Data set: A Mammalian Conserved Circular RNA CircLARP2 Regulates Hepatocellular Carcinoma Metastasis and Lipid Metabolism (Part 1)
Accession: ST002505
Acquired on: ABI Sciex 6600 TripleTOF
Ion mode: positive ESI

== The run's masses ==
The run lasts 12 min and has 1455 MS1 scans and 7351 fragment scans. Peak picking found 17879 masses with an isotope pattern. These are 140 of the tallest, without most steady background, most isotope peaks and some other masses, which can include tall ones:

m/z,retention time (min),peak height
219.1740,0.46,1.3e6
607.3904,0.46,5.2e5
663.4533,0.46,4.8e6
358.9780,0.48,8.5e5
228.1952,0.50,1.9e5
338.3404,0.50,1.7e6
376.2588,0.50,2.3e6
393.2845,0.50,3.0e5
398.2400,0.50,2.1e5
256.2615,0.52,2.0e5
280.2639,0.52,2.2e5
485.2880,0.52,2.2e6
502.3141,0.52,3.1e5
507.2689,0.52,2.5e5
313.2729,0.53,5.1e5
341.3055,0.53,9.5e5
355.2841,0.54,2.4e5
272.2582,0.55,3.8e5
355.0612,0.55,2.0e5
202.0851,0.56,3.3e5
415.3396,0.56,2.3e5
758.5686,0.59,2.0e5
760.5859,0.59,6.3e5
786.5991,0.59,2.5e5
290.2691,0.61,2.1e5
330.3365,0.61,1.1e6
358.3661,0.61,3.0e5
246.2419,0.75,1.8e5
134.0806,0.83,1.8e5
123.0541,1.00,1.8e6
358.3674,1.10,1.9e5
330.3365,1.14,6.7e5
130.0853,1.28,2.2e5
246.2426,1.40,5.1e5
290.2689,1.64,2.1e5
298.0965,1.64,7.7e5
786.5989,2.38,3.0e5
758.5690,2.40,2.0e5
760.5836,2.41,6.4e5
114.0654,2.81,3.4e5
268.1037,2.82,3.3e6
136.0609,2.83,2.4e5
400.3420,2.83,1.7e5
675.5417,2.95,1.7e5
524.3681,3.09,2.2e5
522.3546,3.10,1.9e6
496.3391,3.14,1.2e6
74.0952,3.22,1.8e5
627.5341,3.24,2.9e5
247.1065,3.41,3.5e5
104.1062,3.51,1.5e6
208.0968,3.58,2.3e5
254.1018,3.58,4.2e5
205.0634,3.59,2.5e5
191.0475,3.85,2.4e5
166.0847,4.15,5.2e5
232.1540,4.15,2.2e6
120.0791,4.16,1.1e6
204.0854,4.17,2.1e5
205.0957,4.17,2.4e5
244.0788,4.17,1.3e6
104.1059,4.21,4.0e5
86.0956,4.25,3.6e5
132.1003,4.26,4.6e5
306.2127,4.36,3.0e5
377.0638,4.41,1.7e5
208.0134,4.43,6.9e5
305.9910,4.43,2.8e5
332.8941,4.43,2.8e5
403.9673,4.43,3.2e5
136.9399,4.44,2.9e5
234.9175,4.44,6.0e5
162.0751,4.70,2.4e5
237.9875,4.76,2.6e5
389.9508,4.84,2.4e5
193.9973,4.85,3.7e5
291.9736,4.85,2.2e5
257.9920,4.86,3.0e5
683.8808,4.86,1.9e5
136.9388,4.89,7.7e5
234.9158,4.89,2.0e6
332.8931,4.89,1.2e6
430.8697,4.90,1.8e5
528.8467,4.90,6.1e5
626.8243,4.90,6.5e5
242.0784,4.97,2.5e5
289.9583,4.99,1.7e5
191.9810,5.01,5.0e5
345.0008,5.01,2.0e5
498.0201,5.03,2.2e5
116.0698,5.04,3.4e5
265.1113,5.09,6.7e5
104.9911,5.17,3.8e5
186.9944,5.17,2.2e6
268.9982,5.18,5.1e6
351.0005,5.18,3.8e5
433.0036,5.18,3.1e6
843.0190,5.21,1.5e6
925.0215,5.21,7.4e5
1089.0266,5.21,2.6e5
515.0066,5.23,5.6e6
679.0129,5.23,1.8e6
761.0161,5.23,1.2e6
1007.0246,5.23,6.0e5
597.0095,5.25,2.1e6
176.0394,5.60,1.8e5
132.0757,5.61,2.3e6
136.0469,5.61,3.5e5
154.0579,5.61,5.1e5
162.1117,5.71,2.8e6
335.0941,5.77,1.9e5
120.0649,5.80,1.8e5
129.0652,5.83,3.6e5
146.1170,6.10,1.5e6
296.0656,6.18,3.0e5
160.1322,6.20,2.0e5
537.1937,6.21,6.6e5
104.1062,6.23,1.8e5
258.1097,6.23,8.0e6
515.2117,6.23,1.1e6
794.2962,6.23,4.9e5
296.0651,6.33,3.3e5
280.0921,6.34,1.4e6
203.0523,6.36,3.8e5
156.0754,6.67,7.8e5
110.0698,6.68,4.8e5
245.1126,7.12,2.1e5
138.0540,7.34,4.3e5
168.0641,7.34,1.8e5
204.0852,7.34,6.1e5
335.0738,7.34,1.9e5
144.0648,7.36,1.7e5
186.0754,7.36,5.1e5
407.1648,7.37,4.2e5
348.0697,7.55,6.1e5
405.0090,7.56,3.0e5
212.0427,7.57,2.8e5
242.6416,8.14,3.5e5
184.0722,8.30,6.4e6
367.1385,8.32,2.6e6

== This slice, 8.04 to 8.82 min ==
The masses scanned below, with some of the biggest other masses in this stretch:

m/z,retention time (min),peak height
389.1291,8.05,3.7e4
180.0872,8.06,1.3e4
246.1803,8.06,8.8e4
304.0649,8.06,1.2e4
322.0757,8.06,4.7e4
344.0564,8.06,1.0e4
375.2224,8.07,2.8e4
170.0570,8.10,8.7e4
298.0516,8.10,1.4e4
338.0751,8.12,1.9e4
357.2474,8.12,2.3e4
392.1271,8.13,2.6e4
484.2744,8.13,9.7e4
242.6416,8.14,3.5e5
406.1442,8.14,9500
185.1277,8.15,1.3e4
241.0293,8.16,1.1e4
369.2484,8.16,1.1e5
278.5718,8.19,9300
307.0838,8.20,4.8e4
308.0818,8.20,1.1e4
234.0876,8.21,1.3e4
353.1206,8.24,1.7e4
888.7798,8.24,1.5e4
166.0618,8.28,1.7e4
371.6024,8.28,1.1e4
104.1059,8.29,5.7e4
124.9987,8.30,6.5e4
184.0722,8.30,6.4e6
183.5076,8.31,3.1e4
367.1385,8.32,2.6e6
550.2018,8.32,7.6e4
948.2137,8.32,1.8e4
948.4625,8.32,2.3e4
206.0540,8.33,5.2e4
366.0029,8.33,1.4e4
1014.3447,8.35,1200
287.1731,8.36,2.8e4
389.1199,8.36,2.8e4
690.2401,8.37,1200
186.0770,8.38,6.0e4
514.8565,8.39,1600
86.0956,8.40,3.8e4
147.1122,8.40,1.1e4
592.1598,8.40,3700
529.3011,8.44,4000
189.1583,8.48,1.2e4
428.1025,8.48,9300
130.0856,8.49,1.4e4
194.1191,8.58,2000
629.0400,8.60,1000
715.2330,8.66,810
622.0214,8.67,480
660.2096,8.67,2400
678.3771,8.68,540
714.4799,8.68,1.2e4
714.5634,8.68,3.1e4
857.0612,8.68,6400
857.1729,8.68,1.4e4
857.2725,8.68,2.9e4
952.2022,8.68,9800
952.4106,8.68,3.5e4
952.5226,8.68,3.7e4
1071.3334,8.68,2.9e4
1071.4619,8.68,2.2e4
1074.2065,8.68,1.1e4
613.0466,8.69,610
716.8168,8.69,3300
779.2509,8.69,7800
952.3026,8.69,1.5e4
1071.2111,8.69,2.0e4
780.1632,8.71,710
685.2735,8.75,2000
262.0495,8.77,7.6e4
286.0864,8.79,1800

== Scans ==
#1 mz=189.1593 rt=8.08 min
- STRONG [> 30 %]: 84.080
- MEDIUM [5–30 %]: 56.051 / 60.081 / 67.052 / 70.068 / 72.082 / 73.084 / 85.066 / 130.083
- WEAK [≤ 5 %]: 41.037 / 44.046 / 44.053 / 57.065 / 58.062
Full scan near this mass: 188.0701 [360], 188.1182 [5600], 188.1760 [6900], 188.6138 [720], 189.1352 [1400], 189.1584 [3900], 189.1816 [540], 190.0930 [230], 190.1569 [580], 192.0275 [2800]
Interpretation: Ion formula C9H21N2O2+; adduct and structure open. Class: Carboxylic acids and derivatives. This scan alone may not settle the call.
Fragment ions:
  56.051: C3H6N+
  60.081: C3H10N+
  72.082: C4H10N+
  84.080: C5H10N+

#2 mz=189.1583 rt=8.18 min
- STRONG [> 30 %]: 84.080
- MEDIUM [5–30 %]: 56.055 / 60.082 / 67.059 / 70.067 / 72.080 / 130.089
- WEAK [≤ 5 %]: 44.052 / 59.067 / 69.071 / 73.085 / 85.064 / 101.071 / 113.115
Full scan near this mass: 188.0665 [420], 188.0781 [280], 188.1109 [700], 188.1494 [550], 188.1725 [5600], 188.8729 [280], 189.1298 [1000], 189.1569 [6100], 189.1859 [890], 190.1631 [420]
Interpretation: Ion formula C9H21N2O2+; adduct and structure open. Class: Carboxylic acids and derivatives. This scan alone may not settle the call.
Fragment ions:
  60.082: C3H10N+
  72.080: C4H10N+
  84.080: C5H10N+

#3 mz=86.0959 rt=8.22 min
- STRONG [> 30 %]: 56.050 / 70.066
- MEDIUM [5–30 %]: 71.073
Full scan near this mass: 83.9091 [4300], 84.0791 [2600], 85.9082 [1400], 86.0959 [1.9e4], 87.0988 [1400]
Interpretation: Best ion formula, uncertain: C5H12N+. Possibly formed in the source.
Fragment ions:
  56.050: C3H6N+ loss of C2H6
  70.066: C4H8N+ loss of CH4

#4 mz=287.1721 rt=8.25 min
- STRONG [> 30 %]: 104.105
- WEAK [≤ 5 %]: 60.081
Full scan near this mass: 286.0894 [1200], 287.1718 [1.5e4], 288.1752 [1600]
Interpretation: Small ions: 104.105 C5H14NO+. Formula candidates: C12H23N4O4+ 0.10. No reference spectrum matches.

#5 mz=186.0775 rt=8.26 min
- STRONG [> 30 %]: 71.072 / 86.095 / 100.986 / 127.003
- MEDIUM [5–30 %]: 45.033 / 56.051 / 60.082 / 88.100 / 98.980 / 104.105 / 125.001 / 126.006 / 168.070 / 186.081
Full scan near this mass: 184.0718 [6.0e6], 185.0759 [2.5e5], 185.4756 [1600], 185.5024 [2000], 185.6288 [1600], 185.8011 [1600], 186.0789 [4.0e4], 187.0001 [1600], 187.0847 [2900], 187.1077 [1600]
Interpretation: Losses from the precursor: C3H9N to 127.003, H3PO4 to 88.100. Small ions: 127.003 C5H3O4+, 104.105 C5H14NO+, 60.082 C3H10N+, 56.051 C3H6N+, 45.033 C2H5O+. Formula: undetermined. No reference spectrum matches.

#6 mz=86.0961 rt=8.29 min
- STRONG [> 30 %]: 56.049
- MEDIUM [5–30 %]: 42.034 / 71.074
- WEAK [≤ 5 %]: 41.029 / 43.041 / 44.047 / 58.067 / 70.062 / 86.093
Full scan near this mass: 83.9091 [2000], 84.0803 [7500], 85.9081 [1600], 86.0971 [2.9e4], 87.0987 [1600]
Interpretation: Ion formula C5H12N+; adduct and structure open. Possibly formed in the source.
Fragment ions:
  42.034: C2H4N+ loss of C3H8
  56.049: C3H6N+ loss of C2H6

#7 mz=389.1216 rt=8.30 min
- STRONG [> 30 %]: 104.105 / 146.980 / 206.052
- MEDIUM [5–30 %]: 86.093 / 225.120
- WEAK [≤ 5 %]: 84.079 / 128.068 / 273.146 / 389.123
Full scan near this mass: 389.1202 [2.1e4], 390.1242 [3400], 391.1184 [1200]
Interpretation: Best ion formula, uncertain: C10H28N2NaO8P2+. Another ion of the same compound would help confirm this.

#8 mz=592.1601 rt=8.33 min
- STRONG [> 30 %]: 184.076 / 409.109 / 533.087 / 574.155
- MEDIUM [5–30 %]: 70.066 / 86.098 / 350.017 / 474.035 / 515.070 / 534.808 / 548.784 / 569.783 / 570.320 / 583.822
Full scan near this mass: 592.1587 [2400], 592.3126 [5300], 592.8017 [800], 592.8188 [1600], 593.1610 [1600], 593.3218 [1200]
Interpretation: Losses from the precursor: C3H9N to 533.087. Small ions: 70.066 C4H8N+. Formula: undetermined. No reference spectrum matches. The spectrum may be mixed.

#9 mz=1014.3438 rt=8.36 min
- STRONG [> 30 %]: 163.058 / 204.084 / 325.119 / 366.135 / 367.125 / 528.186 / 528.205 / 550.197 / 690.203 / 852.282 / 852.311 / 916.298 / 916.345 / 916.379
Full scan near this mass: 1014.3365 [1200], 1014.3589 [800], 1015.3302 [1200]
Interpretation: Best ion formula, uncertain: C38H64NO30+.
Fragment ions:
  325.119: C23H17O2+
  366.135: C21H20NO5+
  690.203: C25H40NO21+
  916.298: C36H54NO26+
  916.345: C34H62NO27+ loss of C4H2O3
Possible structures for C38H63NO30 [M+H]+ (probability):
  CC(=O)NC1C(O)OC(CO)C(O)C1OC1OC(CO)C(OC2OC(CO)C(O)C(OC3OC(C(=O)O)C(O)C(O)C3OC3OC(C)C(O)C(O)C3O)C2O)C(O)C1OC1OC(C)C(O)C(O)C1O, p=0.09
  CC(=O)NC1C(O)OC(CO)C(O)C1OC1OC(CO)C(O)C(OC2OC(CO)C(O)C(OC3OC(C(=O)O)C(O)C(O)C3OC3OC(C)C(O)C(O)C3O)C2O)C1OC1OC(C)C(O)C(O)C1O, p=0.07
  other, p=0.84

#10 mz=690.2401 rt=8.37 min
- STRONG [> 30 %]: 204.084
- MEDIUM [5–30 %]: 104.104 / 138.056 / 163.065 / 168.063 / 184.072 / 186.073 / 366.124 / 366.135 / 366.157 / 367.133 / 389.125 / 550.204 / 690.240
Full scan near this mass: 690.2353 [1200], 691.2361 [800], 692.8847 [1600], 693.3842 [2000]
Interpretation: Best ion formula, uncertain: C26H44NO20+.
Fragment ions:
  138.056: C7H8NO2+
  366.124: C10H24NO13+
  366.135: C21H20NO5+
  366.157: C18H24NO7+
  367.133: C25H19O3+
  389.125: C13H25O13+
  690.240: precursor
Possible structures for C26H45NO21 [M+H-H2O]+ (probability):
  Glycan LNT, CC(=O)NC1C(OC2C(O)C(CO)OC(OC3C(CO)OC(O)C(O)C3O)C2O)OC(CO)C(O)C1OC1OC(CO)C(O)C(O)C1O, p=0.20
  other, p=0.80

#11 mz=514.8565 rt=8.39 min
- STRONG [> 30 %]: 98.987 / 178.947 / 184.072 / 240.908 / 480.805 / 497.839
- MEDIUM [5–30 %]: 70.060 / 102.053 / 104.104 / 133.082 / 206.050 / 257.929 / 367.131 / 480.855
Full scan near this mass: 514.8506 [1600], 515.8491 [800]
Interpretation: Likely inorganic or metal-containing ion.

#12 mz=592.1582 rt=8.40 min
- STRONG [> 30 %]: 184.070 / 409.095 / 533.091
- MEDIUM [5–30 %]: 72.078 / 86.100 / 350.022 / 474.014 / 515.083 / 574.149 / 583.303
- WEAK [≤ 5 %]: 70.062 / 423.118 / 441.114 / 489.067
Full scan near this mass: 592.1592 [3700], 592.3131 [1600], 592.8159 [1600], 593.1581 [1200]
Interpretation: Losses from the precursor: H2O to 574.149. Formula candidates: C25H31NNaO14+ 0.23. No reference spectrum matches.

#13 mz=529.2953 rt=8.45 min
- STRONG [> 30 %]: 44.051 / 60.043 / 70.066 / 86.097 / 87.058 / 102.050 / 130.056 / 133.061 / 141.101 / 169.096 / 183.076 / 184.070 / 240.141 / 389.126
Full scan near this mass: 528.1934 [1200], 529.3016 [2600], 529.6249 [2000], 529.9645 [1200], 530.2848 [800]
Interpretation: Small ions: 86.097 C5H12N+, 70.066 C4H8N+. Formula: undetermined. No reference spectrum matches.

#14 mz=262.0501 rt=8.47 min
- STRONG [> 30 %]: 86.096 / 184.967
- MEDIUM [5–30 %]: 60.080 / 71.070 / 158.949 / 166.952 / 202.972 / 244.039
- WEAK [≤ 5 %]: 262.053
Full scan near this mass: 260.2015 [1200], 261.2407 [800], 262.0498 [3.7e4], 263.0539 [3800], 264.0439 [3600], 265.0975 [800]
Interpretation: Small ions: 60.080 C3H10N+. Formula: undetermined. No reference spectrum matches.

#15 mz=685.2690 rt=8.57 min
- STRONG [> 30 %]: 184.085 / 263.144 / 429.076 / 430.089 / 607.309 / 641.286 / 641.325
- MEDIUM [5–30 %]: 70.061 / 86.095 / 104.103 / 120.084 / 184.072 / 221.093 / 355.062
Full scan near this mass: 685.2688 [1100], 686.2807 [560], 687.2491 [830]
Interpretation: Formula: undetermined. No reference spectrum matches.

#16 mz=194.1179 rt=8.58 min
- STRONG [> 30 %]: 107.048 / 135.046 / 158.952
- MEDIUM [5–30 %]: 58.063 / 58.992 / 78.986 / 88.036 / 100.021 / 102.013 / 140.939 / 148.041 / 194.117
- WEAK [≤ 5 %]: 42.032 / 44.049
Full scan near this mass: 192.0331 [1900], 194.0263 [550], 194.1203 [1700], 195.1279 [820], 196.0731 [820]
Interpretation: Ion formula C11H16NO2+; adduct and structure open. Some main peaks are unassigned, so the spectrum may be mixed.

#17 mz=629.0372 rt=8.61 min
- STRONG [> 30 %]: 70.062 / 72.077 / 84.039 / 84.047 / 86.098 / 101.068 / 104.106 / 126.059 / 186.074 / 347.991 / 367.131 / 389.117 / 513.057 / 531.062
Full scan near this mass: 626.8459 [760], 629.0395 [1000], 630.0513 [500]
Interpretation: Losses from the precursor: H3PO4 to 531.062. Small ions: 104.106 C5H14NO+. Formula: undetermined. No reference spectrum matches.

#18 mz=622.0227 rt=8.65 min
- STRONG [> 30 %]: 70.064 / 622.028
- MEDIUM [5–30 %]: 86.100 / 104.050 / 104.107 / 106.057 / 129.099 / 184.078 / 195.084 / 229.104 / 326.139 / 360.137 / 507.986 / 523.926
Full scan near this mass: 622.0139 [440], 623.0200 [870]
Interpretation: Small ions: 104.107 C5H14NO+, 104.050 C7H6N+, 70.064 C4H8N+. Formula: undetermined. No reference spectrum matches.

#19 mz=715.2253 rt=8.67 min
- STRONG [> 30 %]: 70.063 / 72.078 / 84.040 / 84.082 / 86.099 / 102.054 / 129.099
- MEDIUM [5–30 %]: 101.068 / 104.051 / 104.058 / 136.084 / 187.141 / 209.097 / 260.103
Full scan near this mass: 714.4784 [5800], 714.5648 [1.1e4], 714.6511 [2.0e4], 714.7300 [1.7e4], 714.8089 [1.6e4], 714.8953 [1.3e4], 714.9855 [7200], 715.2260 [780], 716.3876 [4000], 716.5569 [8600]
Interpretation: Small ions: 102.054 C4H8NO2+, 84.082 C5H10N+. Formula: undetermined. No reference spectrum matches. The spectrum may be mixed.

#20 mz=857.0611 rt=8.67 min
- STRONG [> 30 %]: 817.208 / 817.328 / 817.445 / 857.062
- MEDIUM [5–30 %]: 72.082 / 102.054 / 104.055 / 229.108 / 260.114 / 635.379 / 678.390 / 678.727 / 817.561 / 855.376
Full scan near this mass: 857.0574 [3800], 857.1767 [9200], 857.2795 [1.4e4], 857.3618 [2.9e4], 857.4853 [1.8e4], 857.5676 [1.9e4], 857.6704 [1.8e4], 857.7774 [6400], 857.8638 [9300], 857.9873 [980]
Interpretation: Small ions: 102.054 C4H8NO2+, 72.082 C4H10N+. Formula: undetermined. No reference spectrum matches. The spectrum may be mixed.

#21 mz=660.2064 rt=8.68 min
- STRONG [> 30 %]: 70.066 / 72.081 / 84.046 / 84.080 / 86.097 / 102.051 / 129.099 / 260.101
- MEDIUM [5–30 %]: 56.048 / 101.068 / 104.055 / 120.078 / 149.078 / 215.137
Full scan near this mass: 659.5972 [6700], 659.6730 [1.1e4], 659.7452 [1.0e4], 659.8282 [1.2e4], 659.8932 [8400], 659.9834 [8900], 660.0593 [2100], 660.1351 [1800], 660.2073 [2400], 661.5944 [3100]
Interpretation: Small ions: 86.097 C5H12N+, 84.080 C5H10N+, 84.046 C4H6NO+, 72.081 C4H10N+, 70.066 C4H8N+. Formula: undetermined. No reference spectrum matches. The spectrum may be mixed.

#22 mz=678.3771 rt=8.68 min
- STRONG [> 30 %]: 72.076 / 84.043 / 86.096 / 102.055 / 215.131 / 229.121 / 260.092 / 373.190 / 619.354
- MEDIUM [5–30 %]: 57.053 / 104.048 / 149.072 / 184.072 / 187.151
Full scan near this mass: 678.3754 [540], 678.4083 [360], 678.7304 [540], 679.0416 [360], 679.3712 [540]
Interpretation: Small ions: 102.055 C4H8NO2+, 86.096 C5H12N+. Formula: undetermined. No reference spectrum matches. The spectrum may be mixed.

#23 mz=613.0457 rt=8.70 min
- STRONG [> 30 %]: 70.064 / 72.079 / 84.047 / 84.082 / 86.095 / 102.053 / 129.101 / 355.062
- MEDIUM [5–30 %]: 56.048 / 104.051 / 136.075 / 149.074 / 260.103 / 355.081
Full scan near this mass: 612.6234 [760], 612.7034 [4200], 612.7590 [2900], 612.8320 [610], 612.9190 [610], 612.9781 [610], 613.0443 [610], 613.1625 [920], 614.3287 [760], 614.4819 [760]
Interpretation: Small ions: 84.082 C5H10N+, 72.079 C4H10N+, 70.064 C4H8N+. Formula: undetermined. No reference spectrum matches. The spectrum may be mixed.

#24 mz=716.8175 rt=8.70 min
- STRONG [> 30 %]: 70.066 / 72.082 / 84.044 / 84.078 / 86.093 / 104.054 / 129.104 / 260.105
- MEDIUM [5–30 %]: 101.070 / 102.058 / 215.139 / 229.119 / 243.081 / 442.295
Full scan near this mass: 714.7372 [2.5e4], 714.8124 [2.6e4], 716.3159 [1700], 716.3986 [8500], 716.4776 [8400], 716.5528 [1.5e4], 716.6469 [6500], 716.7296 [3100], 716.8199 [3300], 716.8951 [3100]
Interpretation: Small ions: 101.070 C4H9N2O+, 84.044 C4H6NO+, 72.082 C4H10N+, 70.066 C4H8N+. Formula: undetermined. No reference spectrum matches. The spectrum may be mixed.

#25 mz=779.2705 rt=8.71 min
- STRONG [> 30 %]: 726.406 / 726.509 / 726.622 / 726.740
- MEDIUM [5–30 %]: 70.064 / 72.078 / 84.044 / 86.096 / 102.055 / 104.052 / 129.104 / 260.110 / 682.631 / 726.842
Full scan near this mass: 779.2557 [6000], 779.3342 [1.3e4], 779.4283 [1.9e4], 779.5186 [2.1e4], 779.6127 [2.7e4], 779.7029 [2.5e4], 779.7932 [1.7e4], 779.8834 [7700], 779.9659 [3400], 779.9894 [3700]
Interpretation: Small ions: 102.055 C4H8NO2+, 86.096 C5H12N+, 84.044 C4H6NO+, 70.064 C4H8N+. Formula: undetermined. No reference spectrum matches.

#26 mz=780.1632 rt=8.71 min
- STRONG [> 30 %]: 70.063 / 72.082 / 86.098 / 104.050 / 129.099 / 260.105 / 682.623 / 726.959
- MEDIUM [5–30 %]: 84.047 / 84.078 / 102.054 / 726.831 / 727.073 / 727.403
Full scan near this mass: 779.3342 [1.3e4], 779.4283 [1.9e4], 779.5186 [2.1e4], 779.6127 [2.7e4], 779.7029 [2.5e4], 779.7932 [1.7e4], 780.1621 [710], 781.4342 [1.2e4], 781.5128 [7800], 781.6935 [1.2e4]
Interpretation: Small ions: 104.050 C7H6N+, 102.054 C4H8NO2+, 72.082 C4H10N+. Formula: undetermined. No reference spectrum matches. The spectrum may be mixed.

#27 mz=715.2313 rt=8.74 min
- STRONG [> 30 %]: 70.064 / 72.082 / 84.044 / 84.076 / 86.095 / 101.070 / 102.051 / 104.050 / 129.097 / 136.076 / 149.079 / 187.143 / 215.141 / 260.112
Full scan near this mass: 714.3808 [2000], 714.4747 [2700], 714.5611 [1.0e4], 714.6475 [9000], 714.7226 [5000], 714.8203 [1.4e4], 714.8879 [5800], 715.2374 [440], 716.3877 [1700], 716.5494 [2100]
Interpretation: Small ions: 104.050 C7H6N+, 101.070 C4H9N2O+, 84.044 C4H6NO+, 72.082 C4H10N+, 70.064 C4H8N+. Formula: undetermined. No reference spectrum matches. The spectrum may be mixed.

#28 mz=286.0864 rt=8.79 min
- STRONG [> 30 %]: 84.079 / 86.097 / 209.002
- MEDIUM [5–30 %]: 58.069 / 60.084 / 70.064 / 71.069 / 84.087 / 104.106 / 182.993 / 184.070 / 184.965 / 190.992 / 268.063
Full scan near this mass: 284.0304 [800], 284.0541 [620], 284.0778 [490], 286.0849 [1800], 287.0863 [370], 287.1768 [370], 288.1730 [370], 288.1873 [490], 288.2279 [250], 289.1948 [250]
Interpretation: Small ions: 104.106 C5H14NO+, 86.097 C5H12N+, 70.064 C4H8N+. Formula: undetermined. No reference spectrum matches.

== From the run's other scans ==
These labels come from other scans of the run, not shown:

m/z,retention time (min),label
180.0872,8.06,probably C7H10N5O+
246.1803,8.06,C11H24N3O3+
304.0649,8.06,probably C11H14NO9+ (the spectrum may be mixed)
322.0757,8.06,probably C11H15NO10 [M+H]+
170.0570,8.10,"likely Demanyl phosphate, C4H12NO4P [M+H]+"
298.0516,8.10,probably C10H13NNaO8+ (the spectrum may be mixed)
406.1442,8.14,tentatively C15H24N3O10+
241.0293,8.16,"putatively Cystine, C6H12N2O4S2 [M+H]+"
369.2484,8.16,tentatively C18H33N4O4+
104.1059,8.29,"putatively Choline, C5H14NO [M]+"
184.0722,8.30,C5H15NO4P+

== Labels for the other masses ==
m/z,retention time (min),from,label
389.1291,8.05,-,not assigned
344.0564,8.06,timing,probably [M+Na]+ of the molecule that gives 322.0757 (C11H15NO10)
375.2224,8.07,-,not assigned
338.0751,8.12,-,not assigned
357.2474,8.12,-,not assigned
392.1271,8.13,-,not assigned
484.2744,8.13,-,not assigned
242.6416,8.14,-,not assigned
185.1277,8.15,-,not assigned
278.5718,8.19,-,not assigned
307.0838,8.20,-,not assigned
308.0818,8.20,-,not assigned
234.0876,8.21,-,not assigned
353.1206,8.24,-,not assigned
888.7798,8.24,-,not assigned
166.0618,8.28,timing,probably [M+H-H2O]+ of the molecule that gives 184.0722 (C5H14NO4P)
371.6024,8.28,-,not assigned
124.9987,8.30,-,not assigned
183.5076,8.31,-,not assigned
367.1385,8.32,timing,probably [2M+H]+ of the molecule that gives 184.0722 (C5H14NO4P)
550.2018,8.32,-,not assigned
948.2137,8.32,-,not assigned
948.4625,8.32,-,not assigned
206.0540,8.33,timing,probably [M+Na]+ of the molecule that gives 184.0722 (C5H14NO4P)
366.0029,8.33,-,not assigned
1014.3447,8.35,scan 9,tentatively C38H64NO30+
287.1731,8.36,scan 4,not assigned
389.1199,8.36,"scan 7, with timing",probably [2M+Na]+ of the molecule that gives 184.0722 (C5H14NO4P)
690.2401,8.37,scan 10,tentatively C26H44NO20+
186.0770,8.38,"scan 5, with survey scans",probably an isotope peak of 184.0722
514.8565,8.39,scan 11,probably an inorganic or metal-containing ion
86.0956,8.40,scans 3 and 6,tentatively C5H12N+
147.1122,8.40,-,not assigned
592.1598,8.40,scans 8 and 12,not assigned
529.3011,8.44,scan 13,not assigned
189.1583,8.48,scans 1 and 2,probably C9H21N2O2+
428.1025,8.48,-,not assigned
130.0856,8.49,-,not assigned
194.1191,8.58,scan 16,probably C11H16NO2+ (the spectrum may be mixed)
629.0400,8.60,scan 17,not assigned
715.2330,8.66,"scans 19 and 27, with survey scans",probably an isotope peak of 714.5634
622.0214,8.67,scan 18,not assigned
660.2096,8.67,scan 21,not assigned
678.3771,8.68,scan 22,not assigned
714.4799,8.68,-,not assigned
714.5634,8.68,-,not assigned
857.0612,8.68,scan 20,not assigned
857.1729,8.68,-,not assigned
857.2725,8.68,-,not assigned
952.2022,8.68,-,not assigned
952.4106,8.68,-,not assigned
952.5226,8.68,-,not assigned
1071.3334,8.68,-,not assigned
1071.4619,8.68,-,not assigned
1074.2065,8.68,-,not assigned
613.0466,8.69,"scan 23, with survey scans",probably an isotope peak of 612.5516
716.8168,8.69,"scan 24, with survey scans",probably an isotope peak of 716.3173
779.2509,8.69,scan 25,not assigned
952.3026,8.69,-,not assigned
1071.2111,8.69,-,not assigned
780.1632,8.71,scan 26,not assigned
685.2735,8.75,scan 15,not assigned
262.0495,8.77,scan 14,not assigned
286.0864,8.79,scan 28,not assigned

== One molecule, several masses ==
- At 8.06 min, 2 masses probably come from one molecule, C11H15NO10: 322.0757 [M+H]+ and 344.0564 [M+Na]+.
- At 8.30 min, 5 masses probably come from one molecule, C5H14NO4P: 184.0722 [M+H]+, 206.0540 [M+Na]+, 166.0618 [M+H-H2O]+, 367.1385 [2M+H]+ and 389.1199 [2M+Na]+.